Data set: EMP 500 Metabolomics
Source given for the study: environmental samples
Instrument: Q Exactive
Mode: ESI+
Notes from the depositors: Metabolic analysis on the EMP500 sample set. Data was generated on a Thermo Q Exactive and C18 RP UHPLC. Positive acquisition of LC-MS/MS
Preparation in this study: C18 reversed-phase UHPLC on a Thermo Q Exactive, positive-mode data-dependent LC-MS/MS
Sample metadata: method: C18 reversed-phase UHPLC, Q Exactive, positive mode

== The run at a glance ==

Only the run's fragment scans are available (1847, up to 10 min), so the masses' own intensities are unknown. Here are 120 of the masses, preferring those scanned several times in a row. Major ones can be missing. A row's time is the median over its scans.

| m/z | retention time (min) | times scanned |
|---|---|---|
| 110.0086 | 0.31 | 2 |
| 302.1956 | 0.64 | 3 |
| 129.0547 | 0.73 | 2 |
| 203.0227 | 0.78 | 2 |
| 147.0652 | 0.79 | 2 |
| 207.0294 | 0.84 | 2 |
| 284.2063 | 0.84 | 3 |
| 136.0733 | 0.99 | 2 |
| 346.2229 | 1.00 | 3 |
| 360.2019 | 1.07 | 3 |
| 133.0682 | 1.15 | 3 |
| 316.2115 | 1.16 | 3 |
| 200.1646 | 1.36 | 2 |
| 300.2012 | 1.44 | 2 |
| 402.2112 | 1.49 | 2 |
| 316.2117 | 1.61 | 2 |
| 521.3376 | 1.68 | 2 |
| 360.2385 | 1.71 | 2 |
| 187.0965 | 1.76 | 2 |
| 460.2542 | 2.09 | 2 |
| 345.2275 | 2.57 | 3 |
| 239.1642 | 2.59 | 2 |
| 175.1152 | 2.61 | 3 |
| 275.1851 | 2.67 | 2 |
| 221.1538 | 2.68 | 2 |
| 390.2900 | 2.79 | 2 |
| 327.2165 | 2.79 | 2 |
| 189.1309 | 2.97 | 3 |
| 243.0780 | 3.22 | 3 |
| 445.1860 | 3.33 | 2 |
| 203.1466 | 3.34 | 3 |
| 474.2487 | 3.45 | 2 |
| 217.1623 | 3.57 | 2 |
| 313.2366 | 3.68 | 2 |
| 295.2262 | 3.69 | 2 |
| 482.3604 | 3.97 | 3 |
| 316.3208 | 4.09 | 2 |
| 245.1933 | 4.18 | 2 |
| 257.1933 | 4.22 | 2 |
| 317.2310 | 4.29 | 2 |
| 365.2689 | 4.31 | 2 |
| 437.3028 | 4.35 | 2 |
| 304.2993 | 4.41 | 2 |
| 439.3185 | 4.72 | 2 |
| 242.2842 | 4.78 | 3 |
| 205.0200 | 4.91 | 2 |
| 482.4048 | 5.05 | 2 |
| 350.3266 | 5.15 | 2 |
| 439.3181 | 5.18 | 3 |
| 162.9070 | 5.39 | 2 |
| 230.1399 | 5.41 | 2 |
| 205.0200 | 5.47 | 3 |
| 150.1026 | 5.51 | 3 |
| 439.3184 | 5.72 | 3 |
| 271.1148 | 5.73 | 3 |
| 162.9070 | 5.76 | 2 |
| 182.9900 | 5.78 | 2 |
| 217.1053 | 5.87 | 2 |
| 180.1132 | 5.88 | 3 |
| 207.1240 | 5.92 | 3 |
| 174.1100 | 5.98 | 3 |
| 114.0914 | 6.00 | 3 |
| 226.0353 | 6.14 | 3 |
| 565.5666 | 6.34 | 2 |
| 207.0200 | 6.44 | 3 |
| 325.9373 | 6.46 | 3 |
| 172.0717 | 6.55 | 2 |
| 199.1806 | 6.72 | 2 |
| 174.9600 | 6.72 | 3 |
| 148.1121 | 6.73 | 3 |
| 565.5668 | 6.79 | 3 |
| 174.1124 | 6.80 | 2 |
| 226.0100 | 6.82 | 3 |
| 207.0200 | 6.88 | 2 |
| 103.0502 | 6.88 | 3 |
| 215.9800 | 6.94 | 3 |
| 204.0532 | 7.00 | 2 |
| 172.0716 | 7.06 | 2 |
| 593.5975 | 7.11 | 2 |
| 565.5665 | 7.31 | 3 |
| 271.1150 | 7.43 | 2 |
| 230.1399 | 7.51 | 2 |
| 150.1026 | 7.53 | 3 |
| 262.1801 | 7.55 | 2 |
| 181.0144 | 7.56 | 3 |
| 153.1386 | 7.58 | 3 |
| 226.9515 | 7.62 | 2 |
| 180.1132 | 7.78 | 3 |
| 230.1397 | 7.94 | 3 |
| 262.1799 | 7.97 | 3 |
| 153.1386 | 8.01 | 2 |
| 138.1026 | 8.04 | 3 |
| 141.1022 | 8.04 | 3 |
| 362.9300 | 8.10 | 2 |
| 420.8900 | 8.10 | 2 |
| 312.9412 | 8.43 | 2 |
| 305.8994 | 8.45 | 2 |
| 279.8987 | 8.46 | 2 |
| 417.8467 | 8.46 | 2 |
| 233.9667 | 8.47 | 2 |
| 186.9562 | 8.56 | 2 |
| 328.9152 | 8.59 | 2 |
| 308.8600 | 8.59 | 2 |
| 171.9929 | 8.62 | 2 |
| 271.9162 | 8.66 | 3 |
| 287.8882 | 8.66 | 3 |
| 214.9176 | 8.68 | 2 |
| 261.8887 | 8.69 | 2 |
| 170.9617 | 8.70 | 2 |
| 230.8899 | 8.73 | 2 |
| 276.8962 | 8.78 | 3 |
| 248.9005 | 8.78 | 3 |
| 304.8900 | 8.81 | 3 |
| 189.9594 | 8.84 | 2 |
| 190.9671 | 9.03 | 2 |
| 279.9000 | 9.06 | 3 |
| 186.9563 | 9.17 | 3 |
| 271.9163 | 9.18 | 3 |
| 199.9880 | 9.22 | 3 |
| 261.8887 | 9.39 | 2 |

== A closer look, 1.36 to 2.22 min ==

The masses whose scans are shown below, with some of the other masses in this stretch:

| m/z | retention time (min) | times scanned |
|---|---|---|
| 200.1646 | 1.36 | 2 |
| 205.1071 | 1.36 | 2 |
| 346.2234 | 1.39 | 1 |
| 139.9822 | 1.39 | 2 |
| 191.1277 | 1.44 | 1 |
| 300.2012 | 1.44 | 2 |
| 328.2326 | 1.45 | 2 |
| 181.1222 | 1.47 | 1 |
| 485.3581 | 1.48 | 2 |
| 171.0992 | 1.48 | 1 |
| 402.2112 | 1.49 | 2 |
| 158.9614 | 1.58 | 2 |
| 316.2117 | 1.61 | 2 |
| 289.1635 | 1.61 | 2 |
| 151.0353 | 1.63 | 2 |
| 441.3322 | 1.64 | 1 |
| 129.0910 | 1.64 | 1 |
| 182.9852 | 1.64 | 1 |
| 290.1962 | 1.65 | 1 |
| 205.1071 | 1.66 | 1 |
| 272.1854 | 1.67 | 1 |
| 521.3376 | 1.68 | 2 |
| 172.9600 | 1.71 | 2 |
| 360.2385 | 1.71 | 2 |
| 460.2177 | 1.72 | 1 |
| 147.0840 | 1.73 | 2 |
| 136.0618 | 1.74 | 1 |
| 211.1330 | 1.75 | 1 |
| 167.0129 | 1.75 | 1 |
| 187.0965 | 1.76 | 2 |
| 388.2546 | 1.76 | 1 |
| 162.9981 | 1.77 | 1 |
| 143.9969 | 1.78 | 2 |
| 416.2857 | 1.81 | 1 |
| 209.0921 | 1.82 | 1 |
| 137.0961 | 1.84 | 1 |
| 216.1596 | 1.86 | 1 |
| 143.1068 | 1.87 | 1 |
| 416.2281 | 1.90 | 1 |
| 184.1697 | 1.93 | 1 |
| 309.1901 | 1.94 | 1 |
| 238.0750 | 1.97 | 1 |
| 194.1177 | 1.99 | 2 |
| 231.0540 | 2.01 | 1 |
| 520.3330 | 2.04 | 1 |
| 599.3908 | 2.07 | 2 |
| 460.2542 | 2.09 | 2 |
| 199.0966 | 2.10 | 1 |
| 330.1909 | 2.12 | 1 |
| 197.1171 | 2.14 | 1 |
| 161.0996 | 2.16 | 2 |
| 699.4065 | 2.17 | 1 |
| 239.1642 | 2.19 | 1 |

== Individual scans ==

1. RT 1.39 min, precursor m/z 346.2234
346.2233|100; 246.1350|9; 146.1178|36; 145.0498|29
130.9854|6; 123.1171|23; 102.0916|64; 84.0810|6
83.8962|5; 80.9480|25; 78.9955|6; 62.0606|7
Ion formula probably C17H32NO6+. Confidence 0.58.
Peak formulas, by exact mass: 62.0606: C2H8NO+ | 84.0810: C5H10N+ | 102.0916: C5H12NO+ | 123.1171: C9H15+ | 145.0498: C6H9O4+ | 146.1178: C7H16NO2+ | 246.1350: C11H20NO5+ (C6H12O lost) | 346.2233: precursor

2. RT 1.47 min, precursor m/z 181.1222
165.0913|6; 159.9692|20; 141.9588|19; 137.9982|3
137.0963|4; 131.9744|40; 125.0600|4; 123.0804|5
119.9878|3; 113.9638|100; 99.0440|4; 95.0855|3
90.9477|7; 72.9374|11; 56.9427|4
Ion formula probably C11H17O2+. May be an in-source fragment. Some main peaks are unassigned, so the spectrum may be mixed.

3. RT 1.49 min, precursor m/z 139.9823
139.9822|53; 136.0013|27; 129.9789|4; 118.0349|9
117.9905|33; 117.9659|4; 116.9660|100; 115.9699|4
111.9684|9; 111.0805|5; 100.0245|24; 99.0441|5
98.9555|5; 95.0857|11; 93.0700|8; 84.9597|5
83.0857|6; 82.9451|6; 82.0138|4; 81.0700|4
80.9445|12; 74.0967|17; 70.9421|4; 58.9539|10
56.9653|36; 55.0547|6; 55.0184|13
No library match. No confident formula.

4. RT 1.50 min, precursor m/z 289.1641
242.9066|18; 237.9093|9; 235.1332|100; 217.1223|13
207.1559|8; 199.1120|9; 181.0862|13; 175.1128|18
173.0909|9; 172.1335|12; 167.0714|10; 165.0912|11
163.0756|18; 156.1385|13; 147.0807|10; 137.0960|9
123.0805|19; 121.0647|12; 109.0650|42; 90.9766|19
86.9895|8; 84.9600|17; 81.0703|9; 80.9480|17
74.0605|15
Ion formula probably C14H25O6+. Confidence 0.83.
Peak formulas, by exact mass: 81.0703: C6H9+ | 109.0650: C7H9O+ (C7H16O5 lost) | 121.0647: C8H9O+ | 123.0805: C8H11O+ (C6H14O5 lost) | 137.0960: C9H13O+ (C5H12O5 lost) | 147.0807: C10H11O+ | 175.1128: C12H15O+ | 199.1120: C14H15O+ | 217.1223: C14H17O2+ | 235.1332: C14H19O3+ (3 H2O lost)

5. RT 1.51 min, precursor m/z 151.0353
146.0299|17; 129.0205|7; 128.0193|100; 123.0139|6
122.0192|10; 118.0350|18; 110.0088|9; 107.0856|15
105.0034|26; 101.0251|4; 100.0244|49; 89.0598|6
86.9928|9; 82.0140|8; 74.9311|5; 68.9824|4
Probably not a sample metabolite as such: magnesium adduct ion, MgC5H7N2O2+. Confidence 0.79.

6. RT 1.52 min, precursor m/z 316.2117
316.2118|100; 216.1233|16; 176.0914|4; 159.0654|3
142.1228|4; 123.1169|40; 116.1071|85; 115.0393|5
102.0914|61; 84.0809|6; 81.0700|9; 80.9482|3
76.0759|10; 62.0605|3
[M+H]+ of C16H29NO5; a weak lead is COC(=O)CCC(=O)OCCN1C(C)(C)CC(O)CC1(C)C or something close to it. Confidence 0.52.
Peak formulas, by exact mass: 76.0759: C3H10NO+ | 81.0700: C6H9+ | 84.0809: C5H10N+ | 102.0914: C5H12NO+ | 115.0393: C5H7O3+ | 116.1071: C6H14NO+ | 123.1169: C9H15+ (C7H15NO5 lost) | 142.1228: C8H16NO+ (C8H14O4 lost) | 176.0914: C7H14NO4+ (C9H16O lost) | 216.1233: C10H18NO4+ (C6H12O lost) | 316.2118: precursor
Ranked candidates for C16H29NO5 [M+H]+: 0.32 COC(=O)CCC(=O)OCCN1C(C)(C)CC(O)CC1(C)C | 0.06 C=C(CC(=O)OC)OOCCN1C(C)(C)CC(O)CC1(C)C | 0.05 COC(=O)CCC(=O)OCCN1C(C)(C)CCC(O)C1(C)C | 0.03 COC(=O)CCC(=O)OC1CC(C)(C)N(CCO)C(C)(C)C1 (in silico) | 0.54 other

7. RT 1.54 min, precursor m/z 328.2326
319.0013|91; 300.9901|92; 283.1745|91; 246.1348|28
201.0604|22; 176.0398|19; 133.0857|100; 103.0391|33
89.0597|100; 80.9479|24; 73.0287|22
Ion C14H34NO7+, likely [M+NH4]+ of C14H30O7; structure open. Confidence 0.83. Class: Organooxygen compounds. This scan alone may not settle the call.
Peak formulas, by exact mass: 73.0287: C3H5O2+ | 89.0597: C4H9O2+ | 103.0391: C4H7O3+ | 133.0857: C6H13O3+ | 283.1745: C12H27O7+ (C2H7N lost)
Ranked candidates for C14H30O7 [M+NH4]+: 0.31 CCOCCOCCOCCOCCOCCOCCO | 0.03 CCC(O)COCCOCCOCCOCCOCCO | 0.66 other

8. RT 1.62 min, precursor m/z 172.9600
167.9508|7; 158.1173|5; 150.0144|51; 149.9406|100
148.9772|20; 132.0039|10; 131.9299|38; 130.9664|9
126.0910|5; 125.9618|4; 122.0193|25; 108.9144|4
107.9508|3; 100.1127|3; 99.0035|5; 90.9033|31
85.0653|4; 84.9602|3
Reads as inorganic or metal-containing ion. Confidence 0.80.

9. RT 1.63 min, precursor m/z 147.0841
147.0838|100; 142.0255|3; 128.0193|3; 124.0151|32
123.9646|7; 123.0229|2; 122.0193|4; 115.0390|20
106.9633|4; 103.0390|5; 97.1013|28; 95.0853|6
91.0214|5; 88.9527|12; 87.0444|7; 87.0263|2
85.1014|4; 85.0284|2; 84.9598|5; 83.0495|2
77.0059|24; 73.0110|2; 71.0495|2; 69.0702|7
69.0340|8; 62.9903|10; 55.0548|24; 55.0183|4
Ion C7H15OS+, likely [M+H]+ of C7H14OS; structure open. Confidence 0.80.
Peak formulas, by exact mass: 55.0183: C3H3O+ | 55.0548: C4H7+ (C3H8OS lost) | 62.9903: CH3OS+ (C6H12 lost) | 69.0340: C4H5O+ | 69.0702: C5H9+ (C2H6OS lost) | 71.0495: C4H7O+ (C3H8S lost) | 73.0110: C3H5S+ (C4H10O lost) | 77.0059: C2H5OS+ (C5H10 lost) | 83.0495: C5H7O+ | 85.1014: C6H13+ (CH2OS lost) | 87.0263: C4H7S+ (C3H8O lost) | 91.0214: C3H7OS+ (C4H8 lost) | 95.0853: C7H11+ | 97.1013: C7H13+ (H2OS lost) | 147.0838: precursor

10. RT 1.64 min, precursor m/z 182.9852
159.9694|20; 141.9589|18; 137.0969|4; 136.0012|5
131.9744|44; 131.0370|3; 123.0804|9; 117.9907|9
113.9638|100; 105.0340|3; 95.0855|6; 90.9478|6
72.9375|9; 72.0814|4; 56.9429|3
Reads as inorganic or metal-containing ion. Confidence 0.80.

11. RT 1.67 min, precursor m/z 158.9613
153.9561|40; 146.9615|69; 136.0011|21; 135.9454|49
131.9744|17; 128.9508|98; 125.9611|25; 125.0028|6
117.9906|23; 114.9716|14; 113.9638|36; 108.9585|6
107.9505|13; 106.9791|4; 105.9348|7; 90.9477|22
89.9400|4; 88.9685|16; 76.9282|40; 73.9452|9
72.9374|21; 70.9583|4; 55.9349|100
Reads as salt cluster ion. Confidence 0.80.

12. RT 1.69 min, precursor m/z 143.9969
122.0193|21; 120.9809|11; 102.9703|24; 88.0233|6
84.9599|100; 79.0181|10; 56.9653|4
Reads as inorganic or metal-containing ion. Confidence 0.80.

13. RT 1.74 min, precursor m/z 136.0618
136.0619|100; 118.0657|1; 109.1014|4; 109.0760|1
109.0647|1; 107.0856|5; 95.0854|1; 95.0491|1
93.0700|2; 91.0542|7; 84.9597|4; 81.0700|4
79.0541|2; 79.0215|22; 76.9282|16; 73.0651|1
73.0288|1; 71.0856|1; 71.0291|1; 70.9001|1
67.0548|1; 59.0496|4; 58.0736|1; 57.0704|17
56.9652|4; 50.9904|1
Ion formula probably C5H6N5+. This scan alone may not settle the call.

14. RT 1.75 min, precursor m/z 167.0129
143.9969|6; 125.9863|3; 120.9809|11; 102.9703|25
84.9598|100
Reads as inorganic or metal-containing ion. Confidence 0.80.

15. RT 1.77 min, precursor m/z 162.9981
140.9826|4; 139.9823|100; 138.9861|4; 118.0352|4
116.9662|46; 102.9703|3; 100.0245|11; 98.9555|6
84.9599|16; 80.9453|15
Reads as inorganic or metal-containing ion. Confidence 0.80.

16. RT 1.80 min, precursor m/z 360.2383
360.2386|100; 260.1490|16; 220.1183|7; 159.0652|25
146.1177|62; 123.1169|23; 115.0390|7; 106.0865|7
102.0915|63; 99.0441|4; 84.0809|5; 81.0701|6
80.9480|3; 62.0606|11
Ion C18H34NO6+, likely [M+H]+ of C18H33NO6; structure open. Confidence 0.98.
Peak formulas, by exact mass: 62.0606: C2H8NO+ | 81.0701: C6H9+ | 84.0809: C5H10N+ | 99.0441: C5H7O2+ | 102.0915: C5H12NO+ | 106.0865: C4H12NO2+ | 115.0390: C5H7O3+ | 123.1169: C9H15+ | 146.1177: C7H16NO2+ | 159.0652: C7H11O4+ | 220.1183: C9H18NO5+ (C9H16O lost) | 260.1490: C12H22NO5+ (C6H12O lost) | 360.2386: precursor
Ranked candidates for C18H33NO6 [M+H]+: 0.04 COC(=O)CCC(=O)OC1CC(C)(C)N(OCC(C)(C)O)C(C)(C)C1 | 0.03 CC(C)(O)CON1C(C)(C)CC(OC(=O)CCCC(=O)O)CC1(C)C | 0.03 CC1(C)CC(O)CC(C)(C)N1CCOCCOC(=O)CCCC(=O)O (in silico) | 0.90 other

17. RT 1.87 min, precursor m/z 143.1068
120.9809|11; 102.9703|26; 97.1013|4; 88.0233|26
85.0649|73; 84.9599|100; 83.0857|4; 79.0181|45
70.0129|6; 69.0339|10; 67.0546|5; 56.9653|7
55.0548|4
Composition C8H15O2+; not identified further. Some main peaks are unassigned, so the spectrum may be mixed.

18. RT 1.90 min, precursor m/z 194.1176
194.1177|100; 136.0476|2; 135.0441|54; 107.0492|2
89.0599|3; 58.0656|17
Ion C11H16NO2+, likely [M]+ of C11H16NO2; structure open. Confidence 0.88.
Peak formulas, by exact mass: 58.0656: C3H8N+ (C8H8O2 lost) | 107.0492: C7H7O+ (C4H9NO lost) | 135.0441: C8H7O2+ (C3H9N lost) | 194.1177: precursor
Ranked candidates for C11H16NO2 [M]+: 0.57 (4-carboxyphenyl)methyl-trimethylazanium, C[N+](C)(C)Cc1ccc(C(=O)O)cc1 | 0.06 (3-carboxyphenyl)methyl-trimethylazanium, C[N+](C)(C)Cc1cccc(C(=O)O)c1 | 0.37 other

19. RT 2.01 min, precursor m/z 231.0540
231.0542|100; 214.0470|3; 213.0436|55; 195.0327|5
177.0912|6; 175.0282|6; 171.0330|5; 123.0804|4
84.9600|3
Reads as metal adduct ion. Confidence 0.95.

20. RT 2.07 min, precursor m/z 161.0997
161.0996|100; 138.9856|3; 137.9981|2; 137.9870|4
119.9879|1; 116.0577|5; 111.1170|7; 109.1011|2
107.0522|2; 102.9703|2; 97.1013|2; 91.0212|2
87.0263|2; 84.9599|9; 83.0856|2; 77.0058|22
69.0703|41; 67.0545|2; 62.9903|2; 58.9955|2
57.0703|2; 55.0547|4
Ion C8H17OS+, likely [M+H]+ of C8H16OS; structure open. Confidence 0.82.
Peak formulas, by exact mass: 55.0547: C4H7+ (C4H10OS lost) | 57.0703: C4H9+ (C4H8OS lost) | 58.9955: C2H3S+ (C6H14O lost) | 62.9903: CH3OS+ (C7H14 lost) | 67.0545: C5H7+ | 69.0703: C5H9+ (C3H8OS lost) | 77.0058: C2H5OS+ (C6H12 lost) | 87.0263: C4H7S+ (C4H10O lost) | 91.0212: C3H7OS+ (C5H10 lost) | 97.1013: C7H13+ (CH4OS lost) | 107.0522: C4H11OS+ (C4H6 lost) | 109.1011: C8H13+ | 111.1170: C8H15+ (H2OS lost) | 161.0996: precursor
Ranked candidates for C8H16OS [M+H]+: 0.22 1-sulfinyloctane, CCCCCCCC=S=O | 0.04 3-butyl-1-oxido-2,3,4,5-tetrahydrothiophen-1-ium, CCCCC1CC[S+]([O-])C1 | 0.04 2,4,6-trimethylthiane 1-oxide, CC1CC(C)S(=O)C(C)C1 | 0.70 other

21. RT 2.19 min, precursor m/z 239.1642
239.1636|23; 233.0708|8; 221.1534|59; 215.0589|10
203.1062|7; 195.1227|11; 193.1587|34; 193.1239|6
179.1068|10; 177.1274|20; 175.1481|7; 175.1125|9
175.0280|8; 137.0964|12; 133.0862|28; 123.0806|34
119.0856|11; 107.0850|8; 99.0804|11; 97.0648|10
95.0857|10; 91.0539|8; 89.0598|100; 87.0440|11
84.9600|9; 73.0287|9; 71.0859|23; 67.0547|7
Composition C14H23O3+; not identified further. Confidence 1.00.
Peak formulas, by exact mass: 67.0547: C5H7+ (C9H16O3 lost) | 71.0859: C5H11+ (C9H12O3 lost) | 73.0287: C3H5O2+ (C11H18O lost) | 87.0440: C4H7O2+ (C10H16O lost) | 91.0539: C7H7+ (C7H16O3 lost) | 95.0857: C7H11+ (C7H12O3 lost) | 97.0648: C6H9O+ (C8H14O2 lost) | 99.0804: C6H11O+ (C8H12O2 lost) | 107.0850: C8H11+ (C6H12O3 lost) | 119.0856: C9H11+ (C5H12O3 lost) | 123.0806: C8H11O+ (C6H12O2 lost) | 137.0964: C9H13O+ (C5H10O2 lost) | 175.1125: C12H15O+ | 175.1481: C13H19+ (CH2O2 + H2O lost) | 177.1274: C12H17O+ (C2H6O2 lost) | 179.1068: C11H15O2+ (C3H8O lost) | 193.1587: C13H21O+ (CH2O2 lost) | 221.1534: C14H21O2+ (H2O lost) | 239.1636: precursor

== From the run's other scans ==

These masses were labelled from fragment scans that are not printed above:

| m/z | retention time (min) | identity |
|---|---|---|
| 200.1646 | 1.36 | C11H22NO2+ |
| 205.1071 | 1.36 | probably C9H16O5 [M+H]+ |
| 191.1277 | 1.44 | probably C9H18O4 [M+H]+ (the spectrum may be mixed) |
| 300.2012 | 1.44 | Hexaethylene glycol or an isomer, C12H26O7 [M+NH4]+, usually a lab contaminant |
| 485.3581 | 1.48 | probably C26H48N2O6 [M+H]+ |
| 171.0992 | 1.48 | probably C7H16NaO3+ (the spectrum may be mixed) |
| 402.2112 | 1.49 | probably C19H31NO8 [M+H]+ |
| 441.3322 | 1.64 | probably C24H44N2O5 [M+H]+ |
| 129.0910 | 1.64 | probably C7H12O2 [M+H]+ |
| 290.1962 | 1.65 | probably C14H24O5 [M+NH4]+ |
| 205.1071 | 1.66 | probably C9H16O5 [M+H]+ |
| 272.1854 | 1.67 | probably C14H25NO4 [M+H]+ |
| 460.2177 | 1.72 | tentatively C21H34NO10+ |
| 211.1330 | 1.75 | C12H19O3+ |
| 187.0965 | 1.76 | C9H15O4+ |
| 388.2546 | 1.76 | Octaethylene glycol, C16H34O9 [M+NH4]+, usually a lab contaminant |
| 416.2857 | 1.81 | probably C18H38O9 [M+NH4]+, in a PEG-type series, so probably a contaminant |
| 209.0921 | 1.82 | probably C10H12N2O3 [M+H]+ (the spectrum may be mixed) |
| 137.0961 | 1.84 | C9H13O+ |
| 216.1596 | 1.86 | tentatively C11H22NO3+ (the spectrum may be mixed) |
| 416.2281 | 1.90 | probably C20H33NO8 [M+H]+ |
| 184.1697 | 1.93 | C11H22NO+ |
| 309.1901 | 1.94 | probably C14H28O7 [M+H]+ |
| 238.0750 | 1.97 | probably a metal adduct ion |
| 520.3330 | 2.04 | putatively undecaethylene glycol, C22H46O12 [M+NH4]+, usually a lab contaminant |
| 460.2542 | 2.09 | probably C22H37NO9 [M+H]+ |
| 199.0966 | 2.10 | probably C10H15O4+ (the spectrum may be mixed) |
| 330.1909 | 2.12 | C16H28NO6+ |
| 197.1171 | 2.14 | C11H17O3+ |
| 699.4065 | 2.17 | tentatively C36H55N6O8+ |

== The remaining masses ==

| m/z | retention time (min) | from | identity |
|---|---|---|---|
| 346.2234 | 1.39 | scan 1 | tentatively C17H32NO6+ |
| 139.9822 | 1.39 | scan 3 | unknown |
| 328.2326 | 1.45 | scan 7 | probably C14H30O7 [M+NH4]+, in a PEG-type series, so probably a contaminant |
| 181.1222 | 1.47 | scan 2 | tentatively C11H17O2+ (the spectrum may be mixed) |
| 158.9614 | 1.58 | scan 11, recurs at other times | probably a salt cluster ion (perhaps background, or a peak's tail) |
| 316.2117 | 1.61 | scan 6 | tentatively COC(=O)CCC(=O)OCCN1C(C)(C)CC(O)CC1(C)C or an isomer, C16H29NO5 [M+H]+, usually a lab contaminant |
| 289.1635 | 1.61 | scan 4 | tentatively C14H25O6+ |
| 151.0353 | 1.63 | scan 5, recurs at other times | probably a magnesium adduct ion (perhaps background, or a peak's tail) |
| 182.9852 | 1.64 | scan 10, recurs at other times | probably an inorganic or metal-containing ion (perhaps background, or a peak's tail) |
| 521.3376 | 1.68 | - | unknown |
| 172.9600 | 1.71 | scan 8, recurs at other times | probably an inorganic or metal-containing ion (perhaps background, or a peak's tail) |
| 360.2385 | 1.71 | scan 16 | probably C18H33NO6 [M+H]+ |
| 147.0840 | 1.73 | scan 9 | probably C7H14OS [M+H]+ |
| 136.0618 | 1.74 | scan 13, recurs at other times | tentatively C5H6N5+ (perhaps background, or a peak's tail) |
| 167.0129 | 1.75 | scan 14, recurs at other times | probably an inorganic or metal-containing ion (perhaps background, or a peak's tail) |
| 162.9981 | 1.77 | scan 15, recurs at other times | probably an inorganic or metal-containing ion (perhaps background, or a peak's tail) |
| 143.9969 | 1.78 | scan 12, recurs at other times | probably an inorganic or metal-containing ion (perhaps background, or a peak's tail) |
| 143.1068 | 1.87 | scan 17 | probably C8H15O2+ (the spectrum may be mixed) |
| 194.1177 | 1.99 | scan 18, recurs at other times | probably C11H16NO2 [M]+ (perhaps background, or a peak's tail) |
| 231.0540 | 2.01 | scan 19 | probably a metal adduct ion |
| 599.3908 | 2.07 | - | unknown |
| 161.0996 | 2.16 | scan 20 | probably C8H16OS [M+H]+ |
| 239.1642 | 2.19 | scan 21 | C14H23O3+ |